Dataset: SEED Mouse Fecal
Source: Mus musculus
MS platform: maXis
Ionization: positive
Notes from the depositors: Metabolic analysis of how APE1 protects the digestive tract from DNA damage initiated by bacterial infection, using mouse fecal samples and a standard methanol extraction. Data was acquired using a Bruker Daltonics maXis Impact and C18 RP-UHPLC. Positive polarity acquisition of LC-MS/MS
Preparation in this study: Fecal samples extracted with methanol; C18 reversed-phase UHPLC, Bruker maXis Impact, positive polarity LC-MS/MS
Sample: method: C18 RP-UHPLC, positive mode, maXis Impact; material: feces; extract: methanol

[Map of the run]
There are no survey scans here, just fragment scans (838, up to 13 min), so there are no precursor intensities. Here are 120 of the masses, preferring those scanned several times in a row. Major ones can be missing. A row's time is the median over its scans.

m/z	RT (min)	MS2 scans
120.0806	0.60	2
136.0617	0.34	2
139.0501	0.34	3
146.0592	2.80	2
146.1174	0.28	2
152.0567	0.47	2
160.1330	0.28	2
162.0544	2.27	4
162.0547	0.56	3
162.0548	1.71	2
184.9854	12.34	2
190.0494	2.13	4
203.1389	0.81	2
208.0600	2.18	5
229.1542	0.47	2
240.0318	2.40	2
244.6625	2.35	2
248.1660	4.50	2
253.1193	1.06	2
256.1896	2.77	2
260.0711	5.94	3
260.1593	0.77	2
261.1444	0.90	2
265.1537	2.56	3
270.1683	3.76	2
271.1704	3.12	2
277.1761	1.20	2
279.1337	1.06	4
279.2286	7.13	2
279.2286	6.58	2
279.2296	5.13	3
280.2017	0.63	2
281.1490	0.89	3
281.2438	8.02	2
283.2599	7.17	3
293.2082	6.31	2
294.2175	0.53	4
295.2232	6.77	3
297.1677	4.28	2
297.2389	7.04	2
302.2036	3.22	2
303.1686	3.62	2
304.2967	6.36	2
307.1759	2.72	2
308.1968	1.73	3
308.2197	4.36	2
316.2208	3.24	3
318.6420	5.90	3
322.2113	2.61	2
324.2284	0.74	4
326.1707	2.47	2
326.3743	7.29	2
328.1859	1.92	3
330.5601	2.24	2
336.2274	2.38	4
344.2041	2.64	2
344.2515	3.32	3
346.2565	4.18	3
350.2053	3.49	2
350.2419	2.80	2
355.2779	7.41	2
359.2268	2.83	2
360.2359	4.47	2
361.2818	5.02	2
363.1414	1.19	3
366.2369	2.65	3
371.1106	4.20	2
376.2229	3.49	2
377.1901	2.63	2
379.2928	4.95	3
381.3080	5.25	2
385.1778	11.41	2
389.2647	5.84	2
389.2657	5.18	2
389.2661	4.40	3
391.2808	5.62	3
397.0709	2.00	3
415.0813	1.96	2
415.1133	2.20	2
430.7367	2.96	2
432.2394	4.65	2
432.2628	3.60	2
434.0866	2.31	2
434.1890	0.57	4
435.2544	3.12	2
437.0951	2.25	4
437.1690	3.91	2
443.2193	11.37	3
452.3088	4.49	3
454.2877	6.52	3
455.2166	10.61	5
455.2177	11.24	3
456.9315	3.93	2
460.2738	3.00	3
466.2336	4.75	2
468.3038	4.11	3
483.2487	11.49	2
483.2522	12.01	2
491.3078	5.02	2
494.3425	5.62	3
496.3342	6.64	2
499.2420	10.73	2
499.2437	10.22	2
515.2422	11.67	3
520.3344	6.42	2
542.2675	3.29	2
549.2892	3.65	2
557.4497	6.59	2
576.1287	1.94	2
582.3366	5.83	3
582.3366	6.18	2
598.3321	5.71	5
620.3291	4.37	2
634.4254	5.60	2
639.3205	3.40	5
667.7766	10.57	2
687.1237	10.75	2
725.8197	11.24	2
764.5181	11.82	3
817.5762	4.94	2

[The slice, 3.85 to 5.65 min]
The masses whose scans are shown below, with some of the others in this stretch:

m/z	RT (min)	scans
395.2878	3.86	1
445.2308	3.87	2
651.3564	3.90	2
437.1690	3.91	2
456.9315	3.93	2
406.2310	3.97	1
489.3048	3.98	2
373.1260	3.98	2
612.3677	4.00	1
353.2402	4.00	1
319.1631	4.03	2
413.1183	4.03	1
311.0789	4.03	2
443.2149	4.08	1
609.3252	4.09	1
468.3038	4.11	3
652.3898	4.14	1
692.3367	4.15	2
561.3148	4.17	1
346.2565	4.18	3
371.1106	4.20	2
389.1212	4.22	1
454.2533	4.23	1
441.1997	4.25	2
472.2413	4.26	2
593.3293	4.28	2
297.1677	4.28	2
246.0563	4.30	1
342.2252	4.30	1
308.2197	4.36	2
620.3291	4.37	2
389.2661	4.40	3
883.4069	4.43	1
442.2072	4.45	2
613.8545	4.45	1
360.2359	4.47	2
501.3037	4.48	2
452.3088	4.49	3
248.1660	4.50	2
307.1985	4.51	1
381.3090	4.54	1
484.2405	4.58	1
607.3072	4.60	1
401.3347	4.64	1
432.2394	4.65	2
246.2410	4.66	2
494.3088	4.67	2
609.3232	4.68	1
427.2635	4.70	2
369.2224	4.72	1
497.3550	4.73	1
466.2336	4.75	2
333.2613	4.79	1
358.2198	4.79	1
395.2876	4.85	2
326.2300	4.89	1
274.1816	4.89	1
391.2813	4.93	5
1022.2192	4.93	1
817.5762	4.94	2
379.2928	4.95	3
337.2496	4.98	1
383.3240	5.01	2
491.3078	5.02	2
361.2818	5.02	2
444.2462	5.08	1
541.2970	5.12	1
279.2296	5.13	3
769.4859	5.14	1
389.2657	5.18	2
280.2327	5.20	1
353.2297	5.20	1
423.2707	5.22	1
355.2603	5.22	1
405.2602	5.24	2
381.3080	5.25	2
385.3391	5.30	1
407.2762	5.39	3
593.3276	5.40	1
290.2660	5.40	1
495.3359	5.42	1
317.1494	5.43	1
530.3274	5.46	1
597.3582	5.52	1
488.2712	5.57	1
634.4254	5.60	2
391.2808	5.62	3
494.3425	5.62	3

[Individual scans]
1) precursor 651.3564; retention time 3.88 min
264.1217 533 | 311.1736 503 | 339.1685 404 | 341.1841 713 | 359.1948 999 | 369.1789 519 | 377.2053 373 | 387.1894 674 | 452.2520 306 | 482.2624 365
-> Likely formula C32H50N4O10 ([M+H]+, ion C32H51N4O10+). Class: Carboxylic acids and derivatives.
Peaks:
  264.1217: C14H18NO4+
  311.1736: C19H23N2O2+
  359.1948: C20H27N2O4+
Candidates for C32H50N4O10 [M+H]+, with the chance of each:
  18% CC(C)CC(NC(=O)C(Cc1ccccc1)NCC(=O)C(O)C(O)C(O)CO)C(=O)NC(CC(C)C)C(=O)N1CCCC1C(=O)O (in silico)
  82% none of these

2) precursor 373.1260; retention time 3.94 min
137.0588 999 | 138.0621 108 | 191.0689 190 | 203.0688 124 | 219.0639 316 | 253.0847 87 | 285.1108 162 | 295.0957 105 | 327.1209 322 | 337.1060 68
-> Likely formula C20H20O7 ([M+H]+, ion C20H21O7+).
Peaks:
  137.0588: C8H9O2+
  191.0689: C11H11O3+
  203.0688: C12H11O3+
  219.0639: C12H11O4+
  253.0847: C16H13O3+
  285.1108: C17H17O4+
  295.0957: C18H15O4+
  327.1209: C19H19O5+
  337.1060: C20H17O5+

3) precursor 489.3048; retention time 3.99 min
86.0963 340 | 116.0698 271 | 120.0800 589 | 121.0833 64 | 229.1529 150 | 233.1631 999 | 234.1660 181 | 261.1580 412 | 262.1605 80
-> Composition C26H41N4O5+; not identified further. Class: Polypeptides.
Peaks:
  86.0963: C5H12N+
  116.0698: C5H10NO2+
  120.0800: C8H10N+
  229.1529: C11H21N2O3+
  233.1631: C14H21N2O+
  261.1580: C15H21N2O2+

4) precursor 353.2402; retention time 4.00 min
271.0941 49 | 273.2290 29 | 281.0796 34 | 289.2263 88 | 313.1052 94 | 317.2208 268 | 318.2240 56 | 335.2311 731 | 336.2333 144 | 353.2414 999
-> Likely formula C19H32N2O4 ([M+H]+, ion C19H33N2O4+). Class: Fatty Acyls.
Peaks:
  273.2290: C18H29N2+
  289.2263: C18H29N2O+
  317.2208: C19H29N2O2+
  335.2311: C19H31N2O3+
  353.2414: C19H33N2O4+ (precursor)

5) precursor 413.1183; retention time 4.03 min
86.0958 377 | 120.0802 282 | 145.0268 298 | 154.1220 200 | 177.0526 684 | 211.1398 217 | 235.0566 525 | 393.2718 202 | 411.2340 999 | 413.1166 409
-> Small ions: 86.0958 C5H12N+. Possible markers: 86.0958 (leucine or isoleucine immonium). No confident formula. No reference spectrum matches.

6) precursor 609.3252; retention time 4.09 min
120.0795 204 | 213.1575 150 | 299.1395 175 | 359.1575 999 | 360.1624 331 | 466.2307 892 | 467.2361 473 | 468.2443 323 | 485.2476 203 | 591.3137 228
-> Likely formula C33H44N4O7 ([M+H]+, ion C33H45N4O7+). Class: Tetrapyrroles and derivatives.
Peaks:
  120.0795: C8H10N+
  213.1575: C11H21N2O2+
  467.2361: C28H35O6+
  468.2443: C26H34N3O5+
  485.2476: C28H37O7+
  591.3137: C33H43N4O6+

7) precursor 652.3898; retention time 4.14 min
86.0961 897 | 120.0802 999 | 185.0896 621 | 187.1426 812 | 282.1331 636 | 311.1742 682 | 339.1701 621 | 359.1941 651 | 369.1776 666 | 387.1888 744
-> Small ions: 86.0961 C5H12N+. Possible markers: 86.0961 (leucine or isoleucine immonium). No confident formula. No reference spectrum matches.

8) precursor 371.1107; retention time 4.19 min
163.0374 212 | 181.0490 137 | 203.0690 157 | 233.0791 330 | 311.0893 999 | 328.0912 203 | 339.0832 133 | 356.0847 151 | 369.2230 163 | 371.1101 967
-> Composition C20H19O7+; not identified further.
Peaks:
  163.0374: C9H7O3+
  181.0490: C9H9O4+
  203.0690: C12H11O3+
  233.0791: C13H13O4+
  311.0893: C18H15O5+
  339.0832: C19H15O6+
  371.1101: C20H19O7+ (precursor)

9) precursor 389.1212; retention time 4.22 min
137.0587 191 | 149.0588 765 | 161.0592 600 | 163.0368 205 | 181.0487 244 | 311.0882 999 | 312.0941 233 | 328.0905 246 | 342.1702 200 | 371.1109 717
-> Likely formula C20H20O8 ([M+H]+, ion C20H21O8+).
Peaks:
  137.0587: C8H9O2+
  149.0588: C9H9O2+
  161.0592: C10H9O2+
  163.0368: C9H7O3+
  181.0487: C9H9O4+
  311.0882: C18H15O5+
  371.1109: C20H19O7+

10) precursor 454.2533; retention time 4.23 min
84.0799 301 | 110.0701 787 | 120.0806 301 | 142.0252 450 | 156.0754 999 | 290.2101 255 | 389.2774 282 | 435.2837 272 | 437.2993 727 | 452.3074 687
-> Small ions: 84.0799 C5H10N+. Possible markers: 84.0799 (lysine or pipecolate immonium). No confident formula. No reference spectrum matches.

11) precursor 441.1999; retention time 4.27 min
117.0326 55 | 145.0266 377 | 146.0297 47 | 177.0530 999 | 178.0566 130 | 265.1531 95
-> [M+H]+ of C24H28N2O6. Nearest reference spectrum Diferuloyl putrescine, COc1cc(C=CC(=O)NCCCCNC(=O)C=Cc2ccc(O)c(OC)c2)ccc1O; the fit is partial, so an isomer is as likely. Compound class: Benzenoids > Phenols.
Peaks:
  117.0326: C8H5O+
  145.0266: C9H5O2+
  177.0530: C10H9O3+
  265.1531: C14H21N2O3+

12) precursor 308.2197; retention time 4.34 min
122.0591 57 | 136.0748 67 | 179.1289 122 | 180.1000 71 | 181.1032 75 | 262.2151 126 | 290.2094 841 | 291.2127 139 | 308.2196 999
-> Likely formula C18H29NO3 ([M+H]+, ion C18H30NO3+). Class: Pyridines and derivatives.
Peaks:
  122.0591: C7H8NO+
  136.0748: C8H10NO+
  180.1000: C10H14NO2+
  262.2151: C17H28NO+
  290.2094: C18H28NO2+
  308.2196: C18H30NO3+ (precursor)

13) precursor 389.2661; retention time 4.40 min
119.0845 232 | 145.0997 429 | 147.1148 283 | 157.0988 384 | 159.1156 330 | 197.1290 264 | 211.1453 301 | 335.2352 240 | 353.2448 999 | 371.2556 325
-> Composition C24H37O4+; not identified further. Class: Steroids and steroid derivatives.
Peaks:
  119.0845: C9H11+
  145.0997: C11H13+
  147.1148: C11H15+
  157.0988: C12H13+
  159.1156: C12H15+
  211.1453: C16H19+
  335.2352: C24H31O+
  353.2448: C24H33O2+
  371.2556: C24H35O3+

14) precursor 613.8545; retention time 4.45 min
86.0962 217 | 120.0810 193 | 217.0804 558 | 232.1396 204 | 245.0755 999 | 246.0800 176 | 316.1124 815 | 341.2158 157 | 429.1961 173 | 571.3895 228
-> Small ions: 86.0962 C5H12N+. Possible markers: 86.0962 (leucine or isoleucine immonium). No confident formula. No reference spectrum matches.

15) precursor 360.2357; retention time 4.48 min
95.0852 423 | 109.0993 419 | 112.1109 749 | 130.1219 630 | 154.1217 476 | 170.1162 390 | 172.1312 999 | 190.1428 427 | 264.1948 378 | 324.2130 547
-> Likely formula C18H33NO6 ([M+H]+, ion C18H34NO6+).
Peaks:
  95.0852: C7H11+
  109.0993: C8H13+
  112.1109: C7H14N+
  130.1219: C7H16NO+
  154.1217: C9H16NO+
  170.1162: C9H16NO2+
  172.1312: C9H18NO2+
  190.1428: C9H20NO3+
  264.1948: C16H26NO2+
  324.2130: C18H30NO4+

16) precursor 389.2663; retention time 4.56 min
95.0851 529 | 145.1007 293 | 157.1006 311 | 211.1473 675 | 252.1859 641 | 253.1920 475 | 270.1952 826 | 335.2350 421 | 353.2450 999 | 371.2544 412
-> Composition C24H37O4+; not identified further. Class: Steroids and steroid derivatives.
Peaks:
  95.0851: C7H11+
  145.1007: C11H13+
  157.1006: C12H13+
  211.1473: C16H19+
  253.1920: C19H25+
  335.2350: C24H31O+
  353.2450: C24H33O2+
  371.2544: C24H35O3+

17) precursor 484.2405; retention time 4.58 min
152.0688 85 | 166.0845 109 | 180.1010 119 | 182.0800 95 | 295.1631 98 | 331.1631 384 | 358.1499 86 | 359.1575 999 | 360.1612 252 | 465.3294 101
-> Composition C26H34N3O6+; not identified further. Class: Tetrapyrroles and derivatives.
Peaks:
  152.0688: C8H10NO2+
  166.0845: C9H12NO2+
  180.1010: C10H14NO2+
  182.0800: C9H12NO3+
  295.1631: C15H23N2O4+
  331.1631: C18H23N2O4+
  359.1575: C19H23N2O5+

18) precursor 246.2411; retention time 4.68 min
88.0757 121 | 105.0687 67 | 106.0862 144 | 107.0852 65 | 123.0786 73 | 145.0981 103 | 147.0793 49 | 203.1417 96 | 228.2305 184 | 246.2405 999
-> Composition C14H32NO2+; not identified further.
Peaks:
  88.0757: C4H10NO+
  106.0862: C4H12NO2+
  107.0852: C8H11+
  228.2305: C14H30NO+
  246.2405: C14H32NO2+ (precursor)

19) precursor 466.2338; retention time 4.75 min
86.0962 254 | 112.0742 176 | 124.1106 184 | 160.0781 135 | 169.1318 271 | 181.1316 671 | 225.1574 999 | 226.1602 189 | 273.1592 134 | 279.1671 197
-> Likely formula C23H35N3O5S ([M+H]+, ion C23H36N3O5S+).
Peaks:
  86.0962: C5H12N+
  112.0742: C6H10NO+
  124.1106: C8H14N+
  160.0781: C7H14NOS+
  169.1318: C9H17N2O+
  181.1316: C10H17N2O+
  225.1574: C12H21N2O2+
  279.1671: C15H23N2O3+

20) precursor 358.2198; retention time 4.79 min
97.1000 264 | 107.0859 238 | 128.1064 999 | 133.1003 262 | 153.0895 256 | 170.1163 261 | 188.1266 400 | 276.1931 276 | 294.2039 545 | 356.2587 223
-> Neutral losses: CH2O2 + H2O to 294.2039. Formula candidates: C18H32NO6+, score 0.81. The first would be C18H31NO6 as [M+H]+. If C18H32NO6+: fragments: 294.2039 C17H28NO3+, 276.1931 C17H26NO2+, 188.1266 C9H18NO3+, 170.1163 C9H16NO2+, 153.0895 C9H13O2+, 133.1003 C10H13+, 128.1064 C7H14NO+, 107.0859 C8H11+, 97.1000 C7H13+. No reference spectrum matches.

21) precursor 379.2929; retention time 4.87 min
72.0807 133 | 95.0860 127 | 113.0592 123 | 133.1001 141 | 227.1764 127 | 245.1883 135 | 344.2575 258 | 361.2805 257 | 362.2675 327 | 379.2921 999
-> Composition C22H39N2O3+; not identified further.
Peaks:
  72.0807: C4H10N+
  95.0860: C7H11+
  113.0592: C6H9O2+
  133.1001: C10H13+
  227.1764: C12H23N2O2+
  245.1883: C17H25O+
  344.2575: C22H34NO2+
  361.2805: C22H37N2O2+
  362.2675: C22H36NO3+
  379.2921: C22H39N2O3+ (precursor)

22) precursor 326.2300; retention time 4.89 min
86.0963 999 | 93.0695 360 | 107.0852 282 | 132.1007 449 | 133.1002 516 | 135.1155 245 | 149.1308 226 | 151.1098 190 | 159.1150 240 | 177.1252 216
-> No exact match. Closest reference: JA-L-Ile, CCC=CCC1C(=O)CCC1CC(=O)NC(C(=O)O)C(C)CC ([M+H]+ 324.2169), shifted by +2.0157 (+H2). (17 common, 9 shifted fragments) Likely C18H31NO4, observed as [M+H]+. Treat the relationship as a lead only.
Peaks:
  86.0963: C5H12N+
  93.0695: C7H9+
  107.0852: C8H11+
  132.1007: C6H14NO2+
  133.1002: C10H13+
  135.1155: C10H15+
  149.1308: C11H17+
  151.1098: C10H15O+
  177.1252: C12H17O+

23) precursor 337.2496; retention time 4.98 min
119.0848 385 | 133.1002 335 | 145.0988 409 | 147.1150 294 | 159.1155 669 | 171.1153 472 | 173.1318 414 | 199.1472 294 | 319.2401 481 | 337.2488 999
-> Best ion formula, uncertain: C24H33O+. Possibly formed in the source.
Peaks:
  119.0848: C9H11+
  133.1002: C10H13+
  145.0988: C11H13+
  147.1150: C11H15+
  159.1155: C12H15+
  171.1153: C13H15+
  173.1318: C13H17+
  199.1472: C15H19+
  319.2401: C24H31+
  337.2488: C24H33O+ (precursor)

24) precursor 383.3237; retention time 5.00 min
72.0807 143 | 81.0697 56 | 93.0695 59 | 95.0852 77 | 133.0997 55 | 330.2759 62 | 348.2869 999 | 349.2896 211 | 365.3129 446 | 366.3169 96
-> Likely formula C22H42N2O3 ([M+H]+, ion C22H43N2O3+).
Peaks:
  72.0807: C4H10N+
  81.0697: C6H9+
  93.0695: C7H9+
  95.0852: C7H11+
  133.0997: C10H13+
  330.2759: C22H36NO+
  348.2869: C22H38NO2+
  365.3129: C22H41N2O2+

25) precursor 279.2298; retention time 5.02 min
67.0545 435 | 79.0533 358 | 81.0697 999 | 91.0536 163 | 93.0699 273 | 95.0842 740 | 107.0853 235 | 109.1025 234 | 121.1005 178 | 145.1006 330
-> Composition C18H31O2+; not identified further.
Peaks:
  67.0545: C5H7+
  79.0533: C6H7+
  81.0697: C6H9+
  91.0536: C7H7+
  93.0699: C7H9+
  95.0842: C7H11+
  107.0853: C8H11+
  121.1005: C9H13+
  145.1006: C11H13+

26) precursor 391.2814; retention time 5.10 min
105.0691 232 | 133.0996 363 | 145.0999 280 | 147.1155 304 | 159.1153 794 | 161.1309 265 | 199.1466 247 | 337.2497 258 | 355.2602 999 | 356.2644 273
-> Likely formula C24H38O4 ([M+H]+, ion C24H39O4+). Class: Steroids and steroid derivatives.
Peaks:
  105.0691: C8H9+
  133.0996: C10H13+
  145.0999: C11H13+
  147.1155: C11H15+
  159.1153: C12H15+
  161.1309: C12H17+
  199.1466: C15H19+
  337.2497: C24H33O+
  355.2602: C24H35O2+
Candidates, with the chance of each:
  16% CC(CCC(=O)O)C1CCC2C3CC(=O)C4CC(O)CCC4(C)C3CCC12C as [M+H]+
  6% 3beta,7beta-Dihydroxychol-5-en-24-oic Acid, CC(CCC(=O)O)C1CCC2C3C(O)C=C4CC(O)CCC4(C)C3CCC12C as [M+H]+
  4% Muricholic acid, CC(CCC(=O)O)C1CCC2C3C(O)C(O)C4CC(O)CCC4(C)C3CCC12C as [M+H-H2O]+
  4% 12alpha-hydroxy-3-oxo-5beta-cholan-24-oate, CC(CCC(=O)O)C1CCC2C3CCC4CC(=O)CCC4(C)C3CC(O)C12C as [M+H]+
  70% none of these

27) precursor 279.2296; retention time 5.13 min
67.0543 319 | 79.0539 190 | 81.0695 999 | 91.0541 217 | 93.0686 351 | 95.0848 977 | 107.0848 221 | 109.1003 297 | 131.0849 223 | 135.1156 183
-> Composition C18H31O2+; not identified further. Class: Fatty Acyls.
Peaks:
  67.0543: C5H7+
  79.0539: C6H7+
  81.0695: C6H9+
  91.0541: C7H7+
  93.0686: C7H9+
  95.0848: C7H11+
  107.0848: C8H11+
  109.1003: C8H13+
  131.0849: C10H11+
  135.1156: C10H15+

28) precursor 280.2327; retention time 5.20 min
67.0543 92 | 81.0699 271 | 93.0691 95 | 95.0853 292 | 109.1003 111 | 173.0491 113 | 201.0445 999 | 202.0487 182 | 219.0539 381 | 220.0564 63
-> Composition C18H31O2+; not identified further. What was isolated is the M+1 isotope of that ion.

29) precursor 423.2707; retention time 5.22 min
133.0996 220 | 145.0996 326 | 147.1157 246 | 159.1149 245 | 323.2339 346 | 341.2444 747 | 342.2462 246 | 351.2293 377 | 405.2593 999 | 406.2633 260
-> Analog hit: 12-Ketolithocholic acid | CC(CCC(=O)O)C1CCC2C3CCC4CC(O)CCC4(C)C3CC(=O)C12C | [M+H]+ | delta +31.9898 | +O2. 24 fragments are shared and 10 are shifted. Likely C24H38O6, observed as [M+H]+. The scaffold is a hypothesis.
Peaks:
  133.0996: C10H13+
  145.0996: C11H13+
  147.1157: C11H15+
  159.1149: C12H15+
  341.2444: C23H33O2+
  351.2293: C24H31O2+
  405.2593: C24H37O5+

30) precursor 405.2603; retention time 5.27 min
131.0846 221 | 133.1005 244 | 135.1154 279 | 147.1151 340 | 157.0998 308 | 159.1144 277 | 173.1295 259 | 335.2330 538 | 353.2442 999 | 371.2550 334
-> Appears at about the same time as scan 29, and together they fit one molecule, C24H38O6, as [M+H]+ there and [M+H-H2O]+ here. The ion is then C24H37O5+.
Peaks:
  131.0846: C10H11+
  133.1005: C10H13+
  135.1154: C10H15+
  147.1151: C11H15+
  157.0998: C12H13+
  159.1144: C12H15+
  173.1295: C13H17+

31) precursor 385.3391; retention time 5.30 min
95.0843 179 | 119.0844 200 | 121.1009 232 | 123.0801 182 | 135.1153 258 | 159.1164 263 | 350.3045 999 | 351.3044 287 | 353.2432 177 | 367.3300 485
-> Best ion formula, uncertain: C22H45N2O3+.
Peaks:
  95.0843: C7H11+
  119.0844: C9H11+
  121.1009: C9H13+
  123.0801: C8H11O+
  135.1153: C10H15+
  159.1164: C12H15+
  350.3045: C22H40NO2+
  367.3300: C22H43N2O2+

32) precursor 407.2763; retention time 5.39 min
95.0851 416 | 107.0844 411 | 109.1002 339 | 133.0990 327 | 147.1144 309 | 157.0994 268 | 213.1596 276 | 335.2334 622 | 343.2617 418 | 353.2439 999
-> Best ion formula, uncertain: C24H39O5+. Class: Steroids and steroid derivatives.
Peaks:
  95.0851: C7H11+
  107.0844: C8H11+
  109.1002: C8H13+
  133.0990: C10H13+
  147.1144: C11H15+
  157.0994: C12H13+
  335.2334: C24H31O+
  343.2617: C23H35O2+
  353.2439: C24H33O2+

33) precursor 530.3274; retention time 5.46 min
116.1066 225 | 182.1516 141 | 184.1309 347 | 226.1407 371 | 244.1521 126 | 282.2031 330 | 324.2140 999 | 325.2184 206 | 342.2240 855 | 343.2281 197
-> Best ion formula, uncertain: C27H48NO9+.
Peaks:
  116.1066: C6H14NO+
  182.1516: C11H20NO+
  184.1309: C10H18NO2+
  226.1407: C12H20NO3+
  244.1521: C12H22NO4+
  282.2031: C16H28NO3+
  324.2140: C18H30NO4+
  342.2240: C18H32NO5+

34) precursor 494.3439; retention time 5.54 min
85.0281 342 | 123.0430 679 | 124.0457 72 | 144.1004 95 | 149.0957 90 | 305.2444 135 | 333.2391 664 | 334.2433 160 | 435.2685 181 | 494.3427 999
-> Fragments are those of a acylcarnitine. Mass fits CAR 21:4;O2, C28H47NO6, as [M+H]+.
Peaks:
  85.0281: C4H5O2+
  123.0430: C7H7O2+
  144.1004: C7H14NO2+
  149.0957: C10H13O+
  305.2444: C20H33O2+
  333.2391: C21H33O3+
  435.2685: C25H39O6+
  494.3427: C28H48NO6+ (precursor)

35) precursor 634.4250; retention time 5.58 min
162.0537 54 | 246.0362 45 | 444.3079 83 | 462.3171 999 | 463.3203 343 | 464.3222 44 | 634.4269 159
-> Formula candidates: C36H60NO8+, score 0.24. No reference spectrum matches.

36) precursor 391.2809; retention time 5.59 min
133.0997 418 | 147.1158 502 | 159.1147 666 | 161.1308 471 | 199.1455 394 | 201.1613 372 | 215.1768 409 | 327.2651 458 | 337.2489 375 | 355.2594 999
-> Likely formula C24H38O4 ([M+H]+, ion C24H39O4+). Class: Steroids and steroid derivatives.
Peaks:
  133.0997: C10H13+
  147.1158: C11H15+
  159.1147: C12H15+
  161.1308: C12H17+
  199.1455: C15H19+
  201.1613: C15H21+
  215.1768: C16H23+
  327.2651: C23H35O+
  337.2489: C24H33O+
  355.2594: C24H35O2+
Candidates, with the chance of each:
  16% CC(CCC(=O)O)C1CCC2C3CC(=O)C4CC(O)CCC4(C)C3CCC12C as [M+H]+
  6% 3beta,7beta-Dihydroxychol-5-en-24-oic Acid, CC(CCC(=O)O)C1CCC2C3C(O)C=C4CC(O)CCC4(C)C3CCC12C as [M+H]+
  4% Muricholic acid, CC(CCC(=O)O)C1CCC2C3C(O)C(O)C4CC(O)CCC4(C)C3CCC12C as [M+H-H2O]+
  4% 12alpha-hydroxy-3-oxo-5beta-cholan-24-oate, CC(CCC(=O)O)C1CCC2C3CCC4CC(=O)CCC4(C)C3CC(O)C12C as [M+H]+
  70% none of these

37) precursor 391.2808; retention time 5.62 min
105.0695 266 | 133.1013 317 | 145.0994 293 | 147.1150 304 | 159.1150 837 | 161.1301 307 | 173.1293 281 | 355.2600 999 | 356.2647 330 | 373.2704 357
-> Likely formula C24H38O4 ([M+H]+, ion C24H39O4+). Class: Steroids and steroid derivatives.
Peaks:
  105.0695: C8H9+
  133.1013: C10H13+
  145.0994: C11H13+
  147.1150: C11H15+
  159.1150: C12H15+
  161.1301: C12H17+
  355.2600: C24H35O2+
  373.2704: C24H37O3+
Candidates for C24H38O4 [M+H]+, with the chance of each:
  6% 3beta,6beta-Dihydroxychol-4-en-24-oic Acid, CC(CCC(=O)O)C1CCC2C3CC(O)C4=CC(O)CCC4(C)C3CCC12C
  6% 3beta,7beta-Dihydroxychol-5-en-24-oic Acid, CC(CCC(=O)O)C1CCC2C3C(O)C=C4CC(O)CCC4(C)C3CCC12C
  88% none of these

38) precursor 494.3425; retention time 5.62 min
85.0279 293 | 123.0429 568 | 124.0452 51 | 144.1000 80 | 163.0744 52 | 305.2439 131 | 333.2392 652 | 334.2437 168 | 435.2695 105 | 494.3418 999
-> CAR 21:4;O2, C28H47NO6, [M+H]+; acylcarnitine by its class-specific fragments. Only the carbons, unsaturation and extra oxygens of the chain are known.
Peaks:
  85.0279: C4H5O2+
  123.0429: C7H7O2+
  144.1000: C7H14NO2+
  163.0744: C10H11O2+
  305.2439: C20H33O2+
  333.2392: C21H33O3+
  435.2695: C25H39O6+
  494.3418: C28H48NO6+ (precursor)

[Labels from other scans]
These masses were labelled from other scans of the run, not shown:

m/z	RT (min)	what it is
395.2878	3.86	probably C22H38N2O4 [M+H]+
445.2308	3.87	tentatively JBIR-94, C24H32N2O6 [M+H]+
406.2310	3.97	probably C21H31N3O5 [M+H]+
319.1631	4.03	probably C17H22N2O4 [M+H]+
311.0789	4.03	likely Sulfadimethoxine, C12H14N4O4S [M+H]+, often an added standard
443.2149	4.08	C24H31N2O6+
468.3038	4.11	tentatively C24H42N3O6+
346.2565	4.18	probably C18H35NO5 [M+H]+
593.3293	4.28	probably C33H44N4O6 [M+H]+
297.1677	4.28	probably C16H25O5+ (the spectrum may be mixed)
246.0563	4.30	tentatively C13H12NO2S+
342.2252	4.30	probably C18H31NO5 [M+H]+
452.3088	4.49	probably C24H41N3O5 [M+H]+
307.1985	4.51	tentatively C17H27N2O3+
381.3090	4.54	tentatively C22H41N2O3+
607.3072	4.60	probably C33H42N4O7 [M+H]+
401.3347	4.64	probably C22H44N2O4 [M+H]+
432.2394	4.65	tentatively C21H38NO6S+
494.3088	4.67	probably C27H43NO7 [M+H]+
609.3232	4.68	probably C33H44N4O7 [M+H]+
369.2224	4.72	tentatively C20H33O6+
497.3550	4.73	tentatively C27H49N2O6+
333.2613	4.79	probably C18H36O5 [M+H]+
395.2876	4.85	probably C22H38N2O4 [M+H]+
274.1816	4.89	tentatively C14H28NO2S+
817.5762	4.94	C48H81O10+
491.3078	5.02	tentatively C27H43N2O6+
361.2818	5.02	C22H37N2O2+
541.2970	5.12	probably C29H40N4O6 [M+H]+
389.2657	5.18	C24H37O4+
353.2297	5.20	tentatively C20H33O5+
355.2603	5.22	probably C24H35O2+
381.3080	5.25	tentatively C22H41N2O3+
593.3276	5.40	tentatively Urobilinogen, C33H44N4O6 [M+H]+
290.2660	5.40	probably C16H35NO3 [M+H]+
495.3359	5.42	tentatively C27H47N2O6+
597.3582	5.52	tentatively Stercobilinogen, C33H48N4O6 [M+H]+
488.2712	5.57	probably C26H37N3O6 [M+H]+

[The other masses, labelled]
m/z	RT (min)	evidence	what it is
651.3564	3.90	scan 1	probably C32H50N4O10 [M+H]+
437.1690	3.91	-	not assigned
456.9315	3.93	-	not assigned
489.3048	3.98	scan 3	C26H41N4O5+
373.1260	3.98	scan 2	probably C20H20O7 [M+H]+
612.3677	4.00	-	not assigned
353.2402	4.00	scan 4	probably C19H32N2O4 [M+H]+
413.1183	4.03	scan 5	not assigned
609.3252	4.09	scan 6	probably C33H44N4O7 [M+H]+
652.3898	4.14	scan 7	not assigned
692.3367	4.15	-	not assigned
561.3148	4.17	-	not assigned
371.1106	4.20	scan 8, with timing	probably [M+H-H2O]+ of the molecule that gives 389.1212 (C20H20O8)
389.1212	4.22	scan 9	probably C20H20O8 [M+H]+
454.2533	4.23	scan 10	not assigned
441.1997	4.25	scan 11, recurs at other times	tentatively Diferuloyl putrescine or an isomer, C24H28N2O6 [M+H]+ (perhaps background, or a peak's tail)
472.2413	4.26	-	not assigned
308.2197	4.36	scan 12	probably C18H29NO3 [M+H]+
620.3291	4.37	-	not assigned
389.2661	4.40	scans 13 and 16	C24H37O4+
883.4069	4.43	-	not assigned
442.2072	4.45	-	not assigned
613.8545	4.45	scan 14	not assigned
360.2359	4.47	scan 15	probably C18H33NO6 [M+H]+
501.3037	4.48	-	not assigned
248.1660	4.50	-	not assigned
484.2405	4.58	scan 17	C26H34N3O6+
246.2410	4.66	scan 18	C14H32NO2+
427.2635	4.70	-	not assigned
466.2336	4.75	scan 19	probably C23H35N3O5S [M+H]+
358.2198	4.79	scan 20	not assigned
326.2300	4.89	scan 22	probably C18H31NO4 [M+H]+
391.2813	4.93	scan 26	probably C24H38O4 [M+H]+
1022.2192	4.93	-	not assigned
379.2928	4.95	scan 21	C22H39N2O3+
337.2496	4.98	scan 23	tentatively C24H33O+
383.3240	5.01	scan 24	probably C22H42N2O3 [M+H]+
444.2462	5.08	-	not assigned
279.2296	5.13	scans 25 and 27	C18H31O2+
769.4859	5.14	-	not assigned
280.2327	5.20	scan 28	perhaps an isotope peak of C18H31O2+
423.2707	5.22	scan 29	probably C24H38O6 [M+H]+
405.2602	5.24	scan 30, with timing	probably [M+H-H2O]+ of the molecule that gives 423.2707 (C24H38O6)
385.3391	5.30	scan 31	tentatively C22H45N2O3+
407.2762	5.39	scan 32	tentatively C24H39O5+
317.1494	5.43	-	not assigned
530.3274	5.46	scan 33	tentatively C27H48NO9+
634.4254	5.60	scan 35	not assigned
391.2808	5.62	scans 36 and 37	probably C24H38O4 [M+H]+
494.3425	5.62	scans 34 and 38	CAR 21:4;O2, C28H47NO6 [M+H]+

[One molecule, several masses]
- At 4.22 min, 2 masses probably come from one molecule, C20H20O8: 389.1212 [M+H]+ and 371.1106 [M+H-H2O]+.
- At 5.22 min, 2 masses probably come from one molecule, C24H38O6: 423.2707 [M+H]+ and 405.2602 [M+H-H2O]+.